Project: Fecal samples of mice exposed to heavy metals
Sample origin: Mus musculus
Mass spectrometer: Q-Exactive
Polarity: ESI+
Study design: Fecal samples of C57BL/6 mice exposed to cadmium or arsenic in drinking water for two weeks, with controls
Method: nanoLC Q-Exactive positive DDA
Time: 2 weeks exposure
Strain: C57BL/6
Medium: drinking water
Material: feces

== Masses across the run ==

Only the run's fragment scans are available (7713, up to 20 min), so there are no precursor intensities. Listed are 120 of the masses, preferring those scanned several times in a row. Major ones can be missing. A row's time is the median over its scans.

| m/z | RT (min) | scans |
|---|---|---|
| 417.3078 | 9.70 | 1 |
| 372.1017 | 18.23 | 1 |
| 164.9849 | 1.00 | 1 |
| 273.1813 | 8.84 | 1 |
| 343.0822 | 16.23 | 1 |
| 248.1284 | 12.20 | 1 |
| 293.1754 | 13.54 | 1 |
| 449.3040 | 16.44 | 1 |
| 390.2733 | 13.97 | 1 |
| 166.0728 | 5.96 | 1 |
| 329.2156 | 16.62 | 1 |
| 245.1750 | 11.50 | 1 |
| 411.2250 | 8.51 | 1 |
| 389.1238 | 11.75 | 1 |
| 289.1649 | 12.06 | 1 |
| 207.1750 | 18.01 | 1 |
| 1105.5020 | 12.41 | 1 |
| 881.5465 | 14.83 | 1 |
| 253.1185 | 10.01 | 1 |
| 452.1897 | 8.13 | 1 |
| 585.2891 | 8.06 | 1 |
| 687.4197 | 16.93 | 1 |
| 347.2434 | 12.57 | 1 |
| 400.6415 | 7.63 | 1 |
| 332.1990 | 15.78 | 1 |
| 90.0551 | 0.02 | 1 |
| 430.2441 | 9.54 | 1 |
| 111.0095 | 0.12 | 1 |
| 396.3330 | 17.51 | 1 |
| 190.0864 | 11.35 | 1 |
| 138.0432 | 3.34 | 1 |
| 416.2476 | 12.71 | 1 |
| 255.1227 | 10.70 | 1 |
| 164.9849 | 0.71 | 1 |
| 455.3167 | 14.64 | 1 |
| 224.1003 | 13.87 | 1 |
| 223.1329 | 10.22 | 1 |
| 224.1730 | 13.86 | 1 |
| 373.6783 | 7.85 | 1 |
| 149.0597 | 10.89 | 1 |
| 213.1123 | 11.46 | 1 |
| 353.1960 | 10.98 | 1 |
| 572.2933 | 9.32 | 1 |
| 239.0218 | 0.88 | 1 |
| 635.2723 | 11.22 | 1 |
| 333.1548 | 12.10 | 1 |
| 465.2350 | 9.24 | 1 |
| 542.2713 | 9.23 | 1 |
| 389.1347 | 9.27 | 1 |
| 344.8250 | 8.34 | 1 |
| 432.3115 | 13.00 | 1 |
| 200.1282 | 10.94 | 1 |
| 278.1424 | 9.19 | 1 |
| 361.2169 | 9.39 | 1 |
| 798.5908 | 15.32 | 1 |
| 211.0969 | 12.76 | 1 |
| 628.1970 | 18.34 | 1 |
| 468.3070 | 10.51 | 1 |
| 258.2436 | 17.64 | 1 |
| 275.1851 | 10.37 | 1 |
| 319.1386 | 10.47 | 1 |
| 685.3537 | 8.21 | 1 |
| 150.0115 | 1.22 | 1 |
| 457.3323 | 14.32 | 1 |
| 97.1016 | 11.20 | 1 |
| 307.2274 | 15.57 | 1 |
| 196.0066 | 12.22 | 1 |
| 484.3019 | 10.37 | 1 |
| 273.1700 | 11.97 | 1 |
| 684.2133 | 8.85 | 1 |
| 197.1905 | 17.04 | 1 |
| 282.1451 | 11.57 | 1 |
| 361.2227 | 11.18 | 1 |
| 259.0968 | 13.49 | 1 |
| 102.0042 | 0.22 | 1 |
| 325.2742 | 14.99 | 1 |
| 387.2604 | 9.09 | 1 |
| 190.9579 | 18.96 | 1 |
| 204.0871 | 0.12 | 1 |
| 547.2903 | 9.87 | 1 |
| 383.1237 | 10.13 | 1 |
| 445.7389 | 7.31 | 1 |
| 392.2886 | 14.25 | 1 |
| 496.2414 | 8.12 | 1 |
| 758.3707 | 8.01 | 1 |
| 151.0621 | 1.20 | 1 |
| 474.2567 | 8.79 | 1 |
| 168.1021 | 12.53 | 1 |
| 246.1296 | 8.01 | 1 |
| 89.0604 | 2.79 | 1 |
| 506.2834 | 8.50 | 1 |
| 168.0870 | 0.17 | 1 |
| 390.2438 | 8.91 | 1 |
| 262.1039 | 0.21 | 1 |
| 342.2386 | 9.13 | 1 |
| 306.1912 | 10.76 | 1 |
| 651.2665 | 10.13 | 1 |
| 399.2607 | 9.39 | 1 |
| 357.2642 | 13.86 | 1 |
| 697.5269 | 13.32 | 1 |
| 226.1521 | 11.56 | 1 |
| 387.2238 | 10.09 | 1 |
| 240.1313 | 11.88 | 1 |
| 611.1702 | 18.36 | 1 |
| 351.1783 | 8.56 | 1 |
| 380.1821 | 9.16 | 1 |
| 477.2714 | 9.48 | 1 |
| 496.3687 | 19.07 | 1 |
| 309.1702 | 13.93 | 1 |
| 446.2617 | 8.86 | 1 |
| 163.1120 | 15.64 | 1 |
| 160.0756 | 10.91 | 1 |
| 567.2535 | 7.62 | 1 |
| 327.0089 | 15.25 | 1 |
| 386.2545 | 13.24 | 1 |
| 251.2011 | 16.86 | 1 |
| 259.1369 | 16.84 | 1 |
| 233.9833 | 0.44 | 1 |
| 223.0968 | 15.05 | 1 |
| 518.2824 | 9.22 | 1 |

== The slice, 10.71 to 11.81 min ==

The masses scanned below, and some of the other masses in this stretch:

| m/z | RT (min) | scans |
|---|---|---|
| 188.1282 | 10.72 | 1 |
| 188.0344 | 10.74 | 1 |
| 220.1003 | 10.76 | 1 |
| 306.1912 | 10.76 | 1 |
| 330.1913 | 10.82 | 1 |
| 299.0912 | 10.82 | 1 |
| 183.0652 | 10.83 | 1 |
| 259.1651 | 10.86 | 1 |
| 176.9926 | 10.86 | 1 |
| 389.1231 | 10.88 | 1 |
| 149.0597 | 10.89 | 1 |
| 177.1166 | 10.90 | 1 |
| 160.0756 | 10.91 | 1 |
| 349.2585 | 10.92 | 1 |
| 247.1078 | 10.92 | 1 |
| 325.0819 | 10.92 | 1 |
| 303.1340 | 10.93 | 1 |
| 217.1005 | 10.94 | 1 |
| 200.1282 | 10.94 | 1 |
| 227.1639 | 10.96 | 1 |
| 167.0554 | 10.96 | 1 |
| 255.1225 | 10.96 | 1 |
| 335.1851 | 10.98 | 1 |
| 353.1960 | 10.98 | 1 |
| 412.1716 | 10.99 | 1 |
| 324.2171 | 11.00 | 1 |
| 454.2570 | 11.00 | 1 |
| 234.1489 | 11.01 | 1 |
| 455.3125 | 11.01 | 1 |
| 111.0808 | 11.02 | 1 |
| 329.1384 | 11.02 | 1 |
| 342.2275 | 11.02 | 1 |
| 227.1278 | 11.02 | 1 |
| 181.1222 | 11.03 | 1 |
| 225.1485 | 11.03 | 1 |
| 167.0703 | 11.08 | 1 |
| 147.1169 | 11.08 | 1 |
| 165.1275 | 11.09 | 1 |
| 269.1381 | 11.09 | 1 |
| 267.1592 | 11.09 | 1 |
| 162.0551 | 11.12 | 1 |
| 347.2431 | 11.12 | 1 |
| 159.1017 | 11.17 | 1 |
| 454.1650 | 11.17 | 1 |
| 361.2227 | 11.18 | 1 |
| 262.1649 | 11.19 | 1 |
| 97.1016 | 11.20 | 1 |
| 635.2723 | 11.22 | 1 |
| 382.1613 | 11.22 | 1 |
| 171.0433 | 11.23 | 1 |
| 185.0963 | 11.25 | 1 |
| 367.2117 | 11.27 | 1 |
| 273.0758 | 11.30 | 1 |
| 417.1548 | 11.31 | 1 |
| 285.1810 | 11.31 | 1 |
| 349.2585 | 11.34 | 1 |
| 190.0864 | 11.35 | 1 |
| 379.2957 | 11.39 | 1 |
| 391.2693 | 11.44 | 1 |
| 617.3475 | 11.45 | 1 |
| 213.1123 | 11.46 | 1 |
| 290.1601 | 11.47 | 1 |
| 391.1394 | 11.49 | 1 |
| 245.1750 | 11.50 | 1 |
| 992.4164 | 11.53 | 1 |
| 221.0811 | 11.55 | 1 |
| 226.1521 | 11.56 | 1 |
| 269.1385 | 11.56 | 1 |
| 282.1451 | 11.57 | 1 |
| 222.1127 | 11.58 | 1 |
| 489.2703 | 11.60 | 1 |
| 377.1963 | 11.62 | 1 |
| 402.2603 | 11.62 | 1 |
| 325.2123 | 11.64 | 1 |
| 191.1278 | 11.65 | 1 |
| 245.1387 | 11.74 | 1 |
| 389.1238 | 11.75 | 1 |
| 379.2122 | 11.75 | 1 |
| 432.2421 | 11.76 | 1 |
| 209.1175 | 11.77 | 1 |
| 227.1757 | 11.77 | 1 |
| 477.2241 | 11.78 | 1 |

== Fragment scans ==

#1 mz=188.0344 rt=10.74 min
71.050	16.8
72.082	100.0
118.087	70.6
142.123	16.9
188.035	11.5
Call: Ion formula probably C10H6NO3+. This ion alone may not settle the call. Some main peaks are unassigned, so the spectrum may be mixed.

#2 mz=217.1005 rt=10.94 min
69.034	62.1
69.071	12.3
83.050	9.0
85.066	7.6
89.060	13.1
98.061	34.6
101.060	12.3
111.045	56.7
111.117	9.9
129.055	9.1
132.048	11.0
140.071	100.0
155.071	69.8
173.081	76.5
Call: C9H17N2O2S+; most likely C9H16N2O2S as [M+H]+. No structure assigned. Confidence 0.79. Class: Carboxylic acids and derivatives.
Peaks:
  140.071 C7H10NO2+
  132.048 C5H10NOS+
  111.117 C8H15+
  111.045 C6H7O2+
  101.060 C5H9O2+
  98.061 C5H8NO+
  85.066 C5H9O+
  83.050 C5H7O+
  69.071 C5H9+
  69.034 C4H5O+

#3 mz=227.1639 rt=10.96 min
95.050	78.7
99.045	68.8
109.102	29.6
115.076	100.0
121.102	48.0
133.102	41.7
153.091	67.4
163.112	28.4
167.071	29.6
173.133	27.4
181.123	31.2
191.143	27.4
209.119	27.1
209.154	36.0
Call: C13H23O3+; most likely C13H22O3 as [M+H]+. No structure assigned. Confidence 0.84.
Peaks:
  209.154 C13H21O2+
  191.143 C13H19O+
  181.123 C11H17O2+
  173.133 C13H17+
  163.112 C11H15O+
  153.091 C9H13O2+
  133.102 C10H13+
  121.102 C9H13+
  115.076 C6H11O2+
  109.102 C8H13+
  99.045 C5H7O2+
  95.050 C6H7O+

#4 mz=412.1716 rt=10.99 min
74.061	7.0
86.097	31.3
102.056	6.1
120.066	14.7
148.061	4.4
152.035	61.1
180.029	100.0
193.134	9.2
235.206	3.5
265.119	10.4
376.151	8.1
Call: Candidate ion formulas, none certain: C18H26N3O8+, score 0.83. The first would be C18H25N3O8 as [M+H]+. Under C18H26N3O8+: assigned product ions: 376.151 C18H22N3O6+, 265.119 C13H17N2O4+, 193.134 C11H17N2O+, 180.029 C8H6NO4+, 152.035 C7H6NO3+, 148.061 C5H10NO4+, 120.066 C4H10NO3+, 102.056 C4H8NO2+, 86.097 C5H12N+, 74.061 C3H8NO+. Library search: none.

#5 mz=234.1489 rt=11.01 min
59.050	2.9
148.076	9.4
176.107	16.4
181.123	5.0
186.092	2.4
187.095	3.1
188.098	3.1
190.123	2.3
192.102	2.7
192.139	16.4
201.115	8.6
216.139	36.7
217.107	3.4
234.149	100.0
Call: Ion formula C14H20NO2+; adduct and structure open. Confidence 0.97.
Peaks:
  234.149 precursor
  216.139 C14H18NO+
  201.115 C13H15NO+•
  192.139 C12H18NO+
  192.102 C11H14NO2+
  190.123 C12H16NO+
  186.092 C12H12NO+
  181.123 C11H17O2+
  176.107 C11H14NO+
  148.076 C9H10NO+
  59.050 C3H7O+

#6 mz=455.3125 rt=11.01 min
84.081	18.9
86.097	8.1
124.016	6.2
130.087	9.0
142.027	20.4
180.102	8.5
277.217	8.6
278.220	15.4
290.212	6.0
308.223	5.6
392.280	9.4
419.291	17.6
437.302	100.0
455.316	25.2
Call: C24H43N2O6+; most likely C24H42N2O6 as [M+H]+. No structure assigned. Confidence 0.85.
Peaks:
  455.316 precursor
  437.302 C24H41N2O5+
  419.291 C24H39N2O4+
  392.280 C23H38NO4+
  308.223 C18H30NO3+
  290.212 C18H28NO2+
  277.217 C18H29O2+
  180.102 C10H14NO2+
  142.027 C6H6O4+•
  130.087 C6H12NO2+
  86.097 C5H12N+
  84.081 C5H10N+

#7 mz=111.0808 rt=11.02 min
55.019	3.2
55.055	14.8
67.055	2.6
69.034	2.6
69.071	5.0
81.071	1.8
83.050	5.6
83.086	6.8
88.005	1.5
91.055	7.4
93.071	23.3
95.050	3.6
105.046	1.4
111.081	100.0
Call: Ion formula C7H11O+; adduct and structure open. Confidence 1.00.
Peaks:
  111.081 precursor
  95.050 C6H7O+
  93.071 C7H9+
  83.086 C6H11+
  83.050 C5H7O+
  81.071 C6H9+
  69.071 C5H9+
  69.034 C4H5O+
  67.055 C5H7+
  55.055 C4H7+
  55.019 C3H3O+

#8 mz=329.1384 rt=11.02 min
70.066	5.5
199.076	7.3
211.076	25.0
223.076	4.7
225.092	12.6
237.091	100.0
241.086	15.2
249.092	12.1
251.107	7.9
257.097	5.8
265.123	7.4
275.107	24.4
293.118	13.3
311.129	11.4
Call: Ion formula C19H21O5+; adduct and structure open. Confidence 1.00. Class: Diarylheptanoids.
Peaks:
  311.129 C19H19O4+
  293.118 C19H17O3+
  275.107 C19H15O2+
  265.123 C18H17O2+
  257.097 C19H13O+
  251.107 C17H15O2+
  249.092 C17H13O2+
  241.086 C15H13O3+
  237.091 C16H13O2+
  225.092 C15H13O2+
  223.076 C15H11O2+
  211.076 C14H11O2+
  199.076 C13H11O2+

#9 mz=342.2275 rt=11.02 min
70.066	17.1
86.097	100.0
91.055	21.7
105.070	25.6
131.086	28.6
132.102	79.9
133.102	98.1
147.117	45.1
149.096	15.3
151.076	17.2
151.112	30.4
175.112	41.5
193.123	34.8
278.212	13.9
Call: C18H32NO5+; most likely C18H31NO5 as [M+H]+. No structure assigned. Confidence 0.98. Class: Carboxylic acids and derivatives.
Peaks:
  278.212 C17H28NO2+
  193.123 C12H17O2+
  175.112 C12H15O+
  151.112 C10H15O+
  151.076 C9H11O2+
  149.096 C10H13O+
  147.117 C11H15+
  133.102 C10H13+
  132.102 C6H14NO2+
  131.086 C10H11+
  105.070 C8H9+
  91.055 C7H7+
  86.097 C5H12N+
  70.066 C4H8N+

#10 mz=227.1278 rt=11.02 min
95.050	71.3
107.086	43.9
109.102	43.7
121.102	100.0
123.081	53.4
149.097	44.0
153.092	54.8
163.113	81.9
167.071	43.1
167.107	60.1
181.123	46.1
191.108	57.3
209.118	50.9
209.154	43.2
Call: Ion formula C12H19O4+; adduct and structure open. Confidence 1.00.
Peaks:
  209.118 C12H17O3+
  191.108 C12H15O2+
  181.123 C11H17O2+
  167.107 C10H15O2+
  167.071 C9H11O3+
  163.113 C11H15O+
  153.092 C9H13O2+
  149.097 C10H13O+
  123.081 C8H11O+
  121.102 C9H13+
  109.102 C8H13+
  107.086 C8H11+
  95.050 C6H7O+

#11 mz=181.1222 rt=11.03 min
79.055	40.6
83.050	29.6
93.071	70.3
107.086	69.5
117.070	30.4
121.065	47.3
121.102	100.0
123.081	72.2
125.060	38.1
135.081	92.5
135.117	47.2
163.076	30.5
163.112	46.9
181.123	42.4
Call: Ion formula C11H17O2+; adduct and structure open. Confidence 1.00.
Peaks:
  181.123 precursor
  163.112 C11H15O+
  135.117 C10H15+
  135.081 C9H11O+
  125.060 C7H9O2+
  123.081 C8H11O+
  121.102 C9H13+
  121.065 C8H9O+
  117.070 C9H9+
  107.086 C8H11+
  93.071 C7H9+
  83.050 C5H7O+
  79.055 C6H7+

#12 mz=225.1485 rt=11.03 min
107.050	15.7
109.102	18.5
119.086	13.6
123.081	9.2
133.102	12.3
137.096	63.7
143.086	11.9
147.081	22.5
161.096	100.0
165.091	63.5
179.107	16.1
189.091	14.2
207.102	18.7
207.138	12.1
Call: Ion formula C13H21O3+; adduct and structure open. Confidence 0.98.
Peaks:
  207.138 C13H19O2+
  179.107 C11H15O2+
  165.091 C10H13O2+
  161.096 C11H13O+
  147.081 C10H11O+
  143.086 C11H11+
  137.096 C9H13O+
  133.102 C10H13+
  123.081 C8H11O+
  119.086 C9H11+
  109.102 C8H13+
  107.050 C7H7O+

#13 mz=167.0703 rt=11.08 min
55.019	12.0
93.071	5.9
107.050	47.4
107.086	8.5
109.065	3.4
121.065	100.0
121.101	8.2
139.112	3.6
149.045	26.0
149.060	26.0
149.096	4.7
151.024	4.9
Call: Ion formula C9H11O3+; adduct and structure open. Confidence 1.00.
Peaks:
  149.060 C9H9O2+
  121.065 C8H9O+
  107.050 C7H7O+
  93.071 C7H9+
  55.019 C3H3O+

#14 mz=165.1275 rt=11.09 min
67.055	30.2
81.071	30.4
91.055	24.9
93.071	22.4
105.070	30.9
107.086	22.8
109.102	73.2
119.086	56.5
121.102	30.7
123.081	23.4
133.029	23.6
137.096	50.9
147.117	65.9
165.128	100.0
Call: Level 4: C11H17O+.
Peaks:
  165.128 precursor
  147.117 C11H15+
  137.096 C9H13O+
  123.081 C8H11O+
  121.102 C9H13+
  119.086 C9H11+
  109.102 C8H13+
  107.086 C8H11+
  105.070 C8H9+
  93.071 C7H9+
  91.055 C7H7+
  81.071 C6H9+
  67.055 C5H7+

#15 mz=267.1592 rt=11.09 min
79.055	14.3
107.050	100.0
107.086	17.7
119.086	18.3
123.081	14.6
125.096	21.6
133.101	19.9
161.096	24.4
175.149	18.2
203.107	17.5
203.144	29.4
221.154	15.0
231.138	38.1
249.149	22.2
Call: Ion formula C15H23O4+; adduct and structure open. Confidence 0.99.
Peaks:
  249.149 C15H21O3+
  231.138 C15H19O2+
  203.144 C14H19O+
  203.107 C13H15O2+
  175.149 C13H19+
  161.096 C11H13O+
  133.101 C10H13+
  125.096 C8H13O+
  123.081 C8H11O+
  119.086 C9H11+
  107.086 C8H11+
  107.050 C7H7O+
  79.055 C6H7+

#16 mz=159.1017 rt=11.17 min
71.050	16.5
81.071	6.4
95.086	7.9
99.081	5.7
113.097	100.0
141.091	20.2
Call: Likely 5-Oxooctanoic acid, CCCC(=O)CCCC(=O)O (C8H14O3, [M+H]+). Confidence 0.77. Class: Fatty Acyls.
Peaks:
  141.091 C8H13O2+
  113.097 C7H13O+
  99.081 C6H11O+ (*CCC(=O)CCC)
  95.086 C7H11+
  81.071 C6H9+
  71.050 C4H7O+ (*C(=O)CCC)
Ranked candidates for C8H14O3 [M+H]+:
  5-Oxooctanoic acid, CCCC(=O)CCCC(=O)O 0.77
  other 0.23

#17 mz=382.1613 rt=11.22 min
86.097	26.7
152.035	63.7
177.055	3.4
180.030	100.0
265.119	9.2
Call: C17H24N3O7+; most likely C17H23N3O7 as [M+H]+. No structure assigned. Confidence 0.79.
Peaks:
  265.119 C13H17N2O4+
  180.030 C8H6NO4+
  152.035 C7H6NO3+
  86.097 C5H12N+

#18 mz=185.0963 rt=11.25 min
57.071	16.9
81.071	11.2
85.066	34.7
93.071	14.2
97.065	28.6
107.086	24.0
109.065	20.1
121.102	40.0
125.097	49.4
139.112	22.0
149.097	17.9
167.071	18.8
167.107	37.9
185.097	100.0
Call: Ion formula C13H13O+; adduct and structure open. Possibly formed in the source.

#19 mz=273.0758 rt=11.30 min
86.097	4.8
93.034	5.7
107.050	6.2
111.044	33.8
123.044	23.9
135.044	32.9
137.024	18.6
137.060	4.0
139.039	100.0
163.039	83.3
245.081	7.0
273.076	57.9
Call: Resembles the [M+H]+ spectrum of Dihydrodaidzein (O=C1c2ccc(O)cc2OCC1c1ccc(O)cc1, m/z 257.0808); the precursor differs by +O. Ion C15H13O5+, neutral C15H12O5. Most simply an extra oxygen (hydroxylated or oxidized form), position undetermined. The scaffold is a hypothesis.
Peaks:
  273.076 precursor
  245.081 C14H13O4+
  163.039 C9H7O3+
  139.039 C7H7O3+
  137.060 C8H9O2+
  137.024 C7H5O3+
  135.044 C8H7O2+
  123.044 C7H7O2+
  111.044 C6H7O2+
  107.050 C7H7O+
  93.034 C6H5O+

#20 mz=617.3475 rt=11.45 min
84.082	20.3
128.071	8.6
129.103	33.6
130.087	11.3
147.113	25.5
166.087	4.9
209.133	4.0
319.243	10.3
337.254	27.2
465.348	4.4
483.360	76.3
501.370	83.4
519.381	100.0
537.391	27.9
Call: C30H53N2O9S+; most likely C30H52N2O9S as [M+H]+. No structure assigned. Confidence 0.96. Class: Steroids and steroid derivatives.
Peaks:
  537.391 C30H53N2O6+
  519.381 C30H51N2O5+
  483.360 C27H49NO6+•
  166.087 C9H12NO2+
  147.113 C6H15N2O2+
  130.087 C6H12NO2+
  129.103 C6H13N2O+
  128.071 C6H10NO2+
  84.082 C5H10N+
Ranked candidates for C30H52N2O9S [M+H]+:
  CC(CCC(=O)NC(CCCCN)C(=O)O)C1CCC2C3C(O)CC4CC(OS(=O)(=O)O)CCC4(C)C3CC(O)C12C (in silico) 0.11
  other 0.89

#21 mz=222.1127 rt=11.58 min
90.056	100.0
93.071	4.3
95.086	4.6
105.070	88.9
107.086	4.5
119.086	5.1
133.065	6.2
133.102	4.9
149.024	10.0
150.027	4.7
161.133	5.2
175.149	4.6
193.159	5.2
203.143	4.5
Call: C12H16NO3+; most likely C12H15NO3 as [M+H]+. No structure assigned. Confidence 0.99. Class: Carboxylic acids and derivatives.
Peaks:
  149.024 C8H5O3+
  133.102 C10H13+
  133.065 C9H9O+
  119.086 C9H11+
  107.086 C8H11+
  105.070 C8H9+
  95.086 C7H11+
  93.071 C7H9+
  90.056 C3H8NO2+

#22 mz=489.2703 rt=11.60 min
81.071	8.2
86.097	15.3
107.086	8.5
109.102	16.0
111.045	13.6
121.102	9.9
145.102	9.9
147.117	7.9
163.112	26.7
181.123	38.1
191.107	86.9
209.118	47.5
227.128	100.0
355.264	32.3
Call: By mass alone: 147.117 C11H15+, 145.102 C11H13+, 121.102 C9H13+, 111.045 C6H7O2+, 109.102 C8H13+, 107.086 C8H11+, 86.097 C5H12N+, 81.071 C6H9+. Commonly read as 86.097 (leucine or isoleucine immonium), though other structures fit. No confident formula. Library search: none.

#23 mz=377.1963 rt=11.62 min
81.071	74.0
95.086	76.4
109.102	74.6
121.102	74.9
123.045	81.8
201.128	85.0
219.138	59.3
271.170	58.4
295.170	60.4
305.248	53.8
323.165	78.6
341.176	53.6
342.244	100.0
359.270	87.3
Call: Losses from the precursor: 2 H2O to 341.176, 3 H2O to 323.165. By mass alone: 123.045 C7H7O2+, 121.102 C9H13+, 109.102 C8H13+, 95.086 C7H11+, 81.071 C6H9+. No confident formula. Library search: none.

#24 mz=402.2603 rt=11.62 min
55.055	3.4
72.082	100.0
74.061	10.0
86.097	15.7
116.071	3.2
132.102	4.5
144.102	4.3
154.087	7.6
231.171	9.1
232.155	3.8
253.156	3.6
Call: C19H36N3O6+; most likely C19H35N3O6 as [M+H]+. No structure assigned. Confidence 0.79.
Peaks:
  231.171 C11H23N2O3+
  154.087 C8H12NO2+
  144.102 C7H14NO2+
  132.102 C6H14NO2+
  86.097 C5H12N+
  74.061 C3H8NO+
  72.082 C4H10N+
Ranked candidates for C19H35N3O6 [M+H]+:
  CCC(C)C(NC(=O)C(NC(=O)C(NC(=O)C(C)O)C(C)C)C(C)C)C(=O)O (in silico) 0.08
  CC(C)CC(NC(=O)C(NC(=O)C(NC(=O)C(C)O)C(C)C)C(C)C)C(=O)O (in silico) 0.03
  other 0.89

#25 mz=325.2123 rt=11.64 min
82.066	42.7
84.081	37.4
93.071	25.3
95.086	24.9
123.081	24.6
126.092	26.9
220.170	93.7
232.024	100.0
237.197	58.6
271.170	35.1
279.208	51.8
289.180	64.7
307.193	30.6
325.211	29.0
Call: Ion formula C17H29N2O4+; adduct and structure open. Confidence 0.94. Class: Carboxylic acids and derivatives.
Peaks:
  325.211 precursor
  279.208 C16H27N2O2+
  237.197 C14H25N2O+
  220.170 C14H22NO+
  126.092 C7H12NO+
  123.081 C8H11O+
  95.086 C7H11+
  93.071 C7H9+
  84.081 C5H10N+
  82.066 C5H8N+

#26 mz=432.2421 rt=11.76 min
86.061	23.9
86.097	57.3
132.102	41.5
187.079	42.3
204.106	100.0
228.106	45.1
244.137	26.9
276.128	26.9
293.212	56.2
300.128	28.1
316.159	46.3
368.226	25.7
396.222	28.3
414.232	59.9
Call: C21H38NO6S+; most likely C21H37NO6S as [M+H]+. No structure assigned. Confidence 0.85.
Peaks:
  414.232 C21H36NO5S+
  396.222 C21H34NO4S+
  368.226 C20H34NO3S+
  316.159 C15H26NO4S+
  300.128 C14H22NO4S+
  293.212 C18H29O3+
  276.128 C12H22NO4S+
  244.137 C12H22NO2S+
  228.106 C11H18NO2S+
  204.106 C9H18NO2S+
  187.079 C9H15O2S+
  132.102 C6H14NO2+
  86.097 C5H12N+
  86.061 C4H8NO+

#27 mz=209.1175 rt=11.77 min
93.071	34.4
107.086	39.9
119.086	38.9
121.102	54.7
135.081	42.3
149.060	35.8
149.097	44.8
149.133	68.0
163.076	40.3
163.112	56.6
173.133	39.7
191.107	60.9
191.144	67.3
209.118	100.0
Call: Ion formula C12H17O3+; adduct and structure open. Confidence 0.99.
Peaks:
  209.118 precursor
  191.107 C12H15O2+
  163.112 C11H15O+
  163.076 C10H11O2+
  149.097 C10H13O+
  149.060 C9H9O2+
  135.081 C9H11O+
  121.102 C9H13+
  119.086 C9H11+
  107.086 C8H11+
  93.071 C7H9+

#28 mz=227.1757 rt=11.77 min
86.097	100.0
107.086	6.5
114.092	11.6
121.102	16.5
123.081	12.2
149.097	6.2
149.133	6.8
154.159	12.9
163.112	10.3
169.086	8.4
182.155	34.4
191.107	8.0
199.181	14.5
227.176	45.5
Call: C12H23N2O2+; most likely C12H22N2O2 as [M+H]+. No structure assigned. Confidence 0.88. Class: Carboxylic acids and derivatives. This scan alone may not settle the call.
Peaks:
  227.176 precursor
  199.181 C11H23N2O+
  182.155 C11H20NO+
  163.112 C11H15O+
  154.159 C10H20N+
  149.133 C11H17+
  149.097 C10H13O+
  123.081 C8H11O+
  121.102 C9H13+
  114.092 C6H12NO+
  107.086 C8H11+
  86.097 C5H12N+
Ranked candidates for C12H22N2O2 [M+H]+:
  Cyclo(L-leucyl-leucyl), CC(C)CC1NC(=O)C(CC(C)C)NC1=O 0.38
  Cyclo-(Leu-Ile), CCC(C)C1N=C(O)C(CC(C)C)N=C1O 0.19
  cyclo(L-isoleucyl-isoleucyl), CCC(C)C1NC(=O)C(C(C)CC)NC1=O 0.04
  3,3,6,6-tetraethylpiperazine-2,5-dione, CCC1(CC)NC(=O)C(CC)(CC)NC1=O 0.03
  other 0.36

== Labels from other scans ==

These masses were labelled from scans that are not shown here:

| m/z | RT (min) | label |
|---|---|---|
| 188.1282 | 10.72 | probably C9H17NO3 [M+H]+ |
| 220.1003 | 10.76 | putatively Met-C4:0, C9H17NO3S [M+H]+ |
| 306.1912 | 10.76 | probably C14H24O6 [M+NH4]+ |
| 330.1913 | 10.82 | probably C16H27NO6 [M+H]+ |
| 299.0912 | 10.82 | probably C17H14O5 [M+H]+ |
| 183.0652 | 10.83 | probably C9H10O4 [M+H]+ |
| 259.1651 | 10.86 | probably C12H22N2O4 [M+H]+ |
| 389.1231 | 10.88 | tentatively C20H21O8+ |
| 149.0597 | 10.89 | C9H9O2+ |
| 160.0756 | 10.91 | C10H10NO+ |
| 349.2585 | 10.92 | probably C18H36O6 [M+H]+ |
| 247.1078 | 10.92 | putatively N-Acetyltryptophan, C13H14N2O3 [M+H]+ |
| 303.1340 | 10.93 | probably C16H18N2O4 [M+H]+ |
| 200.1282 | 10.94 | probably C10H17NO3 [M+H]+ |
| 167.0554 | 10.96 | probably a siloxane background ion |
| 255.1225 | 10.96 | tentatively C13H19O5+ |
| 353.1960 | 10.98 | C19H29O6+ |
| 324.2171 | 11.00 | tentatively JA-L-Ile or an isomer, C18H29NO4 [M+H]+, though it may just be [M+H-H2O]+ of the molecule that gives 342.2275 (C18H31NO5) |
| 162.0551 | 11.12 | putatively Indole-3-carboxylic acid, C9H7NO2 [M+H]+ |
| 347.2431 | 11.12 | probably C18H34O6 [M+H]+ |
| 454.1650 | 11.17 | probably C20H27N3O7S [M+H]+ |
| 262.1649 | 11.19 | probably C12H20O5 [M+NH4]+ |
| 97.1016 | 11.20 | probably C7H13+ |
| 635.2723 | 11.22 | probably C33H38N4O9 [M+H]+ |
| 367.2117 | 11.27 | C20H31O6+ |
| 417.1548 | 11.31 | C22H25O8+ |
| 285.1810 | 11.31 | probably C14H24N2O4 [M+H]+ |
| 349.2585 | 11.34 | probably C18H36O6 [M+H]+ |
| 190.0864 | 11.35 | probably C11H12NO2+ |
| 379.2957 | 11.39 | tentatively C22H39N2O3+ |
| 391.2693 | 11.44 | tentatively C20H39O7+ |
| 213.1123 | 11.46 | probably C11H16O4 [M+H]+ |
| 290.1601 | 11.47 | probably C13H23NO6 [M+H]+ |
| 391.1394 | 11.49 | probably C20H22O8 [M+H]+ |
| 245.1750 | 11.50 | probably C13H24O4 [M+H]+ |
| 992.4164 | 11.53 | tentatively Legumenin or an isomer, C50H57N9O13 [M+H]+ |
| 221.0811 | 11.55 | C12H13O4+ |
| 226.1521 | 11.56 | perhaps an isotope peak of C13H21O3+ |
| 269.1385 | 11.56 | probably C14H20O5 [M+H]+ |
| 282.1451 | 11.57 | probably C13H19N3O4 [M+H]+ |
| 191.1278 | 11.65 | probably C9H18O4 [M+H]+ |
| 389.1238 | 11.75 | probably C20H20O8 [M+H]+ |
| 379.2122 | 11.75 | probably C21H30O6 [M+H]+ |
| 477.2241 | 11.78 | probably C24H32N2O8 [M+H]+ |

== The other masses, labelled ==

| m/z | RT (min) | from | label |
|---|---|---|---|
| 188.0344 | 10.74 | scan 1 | tentatively C10H6NO3+ (the spectrum may be mixed) |
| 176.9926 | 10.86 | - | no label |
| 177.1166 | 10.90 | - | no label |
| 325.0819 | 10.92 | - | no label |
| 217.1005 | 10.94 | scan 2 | probably C9H16N2O2S [M+H]+ |
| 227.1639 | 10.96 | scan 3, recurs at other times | probably C13H22O3 [M+H]+ (perhaps background, or a peak's tail) |
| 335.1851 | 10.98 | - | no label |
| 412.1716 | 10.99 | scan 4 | no label |
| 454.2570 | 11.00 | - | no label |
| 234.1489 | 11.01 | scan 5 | C14H20NO2+ |
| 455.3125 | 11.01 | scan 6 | probably C24H42N2O6 [M+H]+ |
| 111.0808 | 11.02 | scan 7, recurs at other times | C7H11O+ (perhaps background, or a peak's tail) |
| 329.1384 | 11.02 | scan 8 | C19H21O5+ |
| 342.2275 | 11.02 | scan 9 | probably C18H31NO5 [M+H]+ |
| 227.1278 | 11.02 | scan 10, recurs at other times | C12H19O4+ (perhaps background, or a peak's tail) |
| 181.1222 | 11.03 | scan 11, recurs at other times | C11H17O2+ (perhaps background, or a peak's tail) |
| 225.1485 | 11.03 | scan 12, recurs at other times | C13H21O3+ (perhaps background, or a peak's tail) |
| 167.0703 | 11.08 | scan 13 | C9H11O3+ |
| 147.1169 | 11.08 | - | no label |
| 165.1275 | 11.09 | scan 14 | C11H17O+ |
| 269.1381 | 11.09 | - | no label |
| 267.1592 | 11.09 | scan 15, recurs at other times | C15H23O4+ (perhaps background, or a peak's tail) |
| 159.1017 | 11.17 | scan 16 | likely 5-Oxooctanoic acid, C8H14O3 [M+H]+ |
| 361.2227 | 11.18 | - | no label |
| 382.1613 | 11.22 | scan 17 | probably C17H23N3O7 [M+H]+ |
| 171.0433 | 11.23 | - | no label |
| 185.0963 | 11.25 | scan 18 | probably C13H13O+ |
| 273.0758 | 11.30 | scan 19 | probably C15H12O5 [M+H]+ |
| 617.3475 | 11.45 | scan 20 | probably C30H52N2O9S [M+H]+ |
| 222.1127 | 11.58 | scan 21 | probably C12H15NO3 [M+H]+ |
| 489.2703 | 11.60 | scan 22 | no label |
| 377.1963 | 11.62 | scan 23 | no label |
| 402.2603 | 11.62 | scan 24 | probably C19H35N3O6 [M+H]+ |
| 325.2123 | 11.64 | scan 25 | C17H29N2O4+ |
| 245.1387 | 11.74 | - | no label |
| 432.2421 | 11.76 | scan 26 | probably C21H37NO6S [M+H]+ |
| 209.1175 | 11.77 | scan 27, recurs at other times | C12H17O3+ (perhaps background, or a peak's tail) |
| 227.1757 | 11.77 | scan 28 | probably C12H22N2O2 [M+H]+ |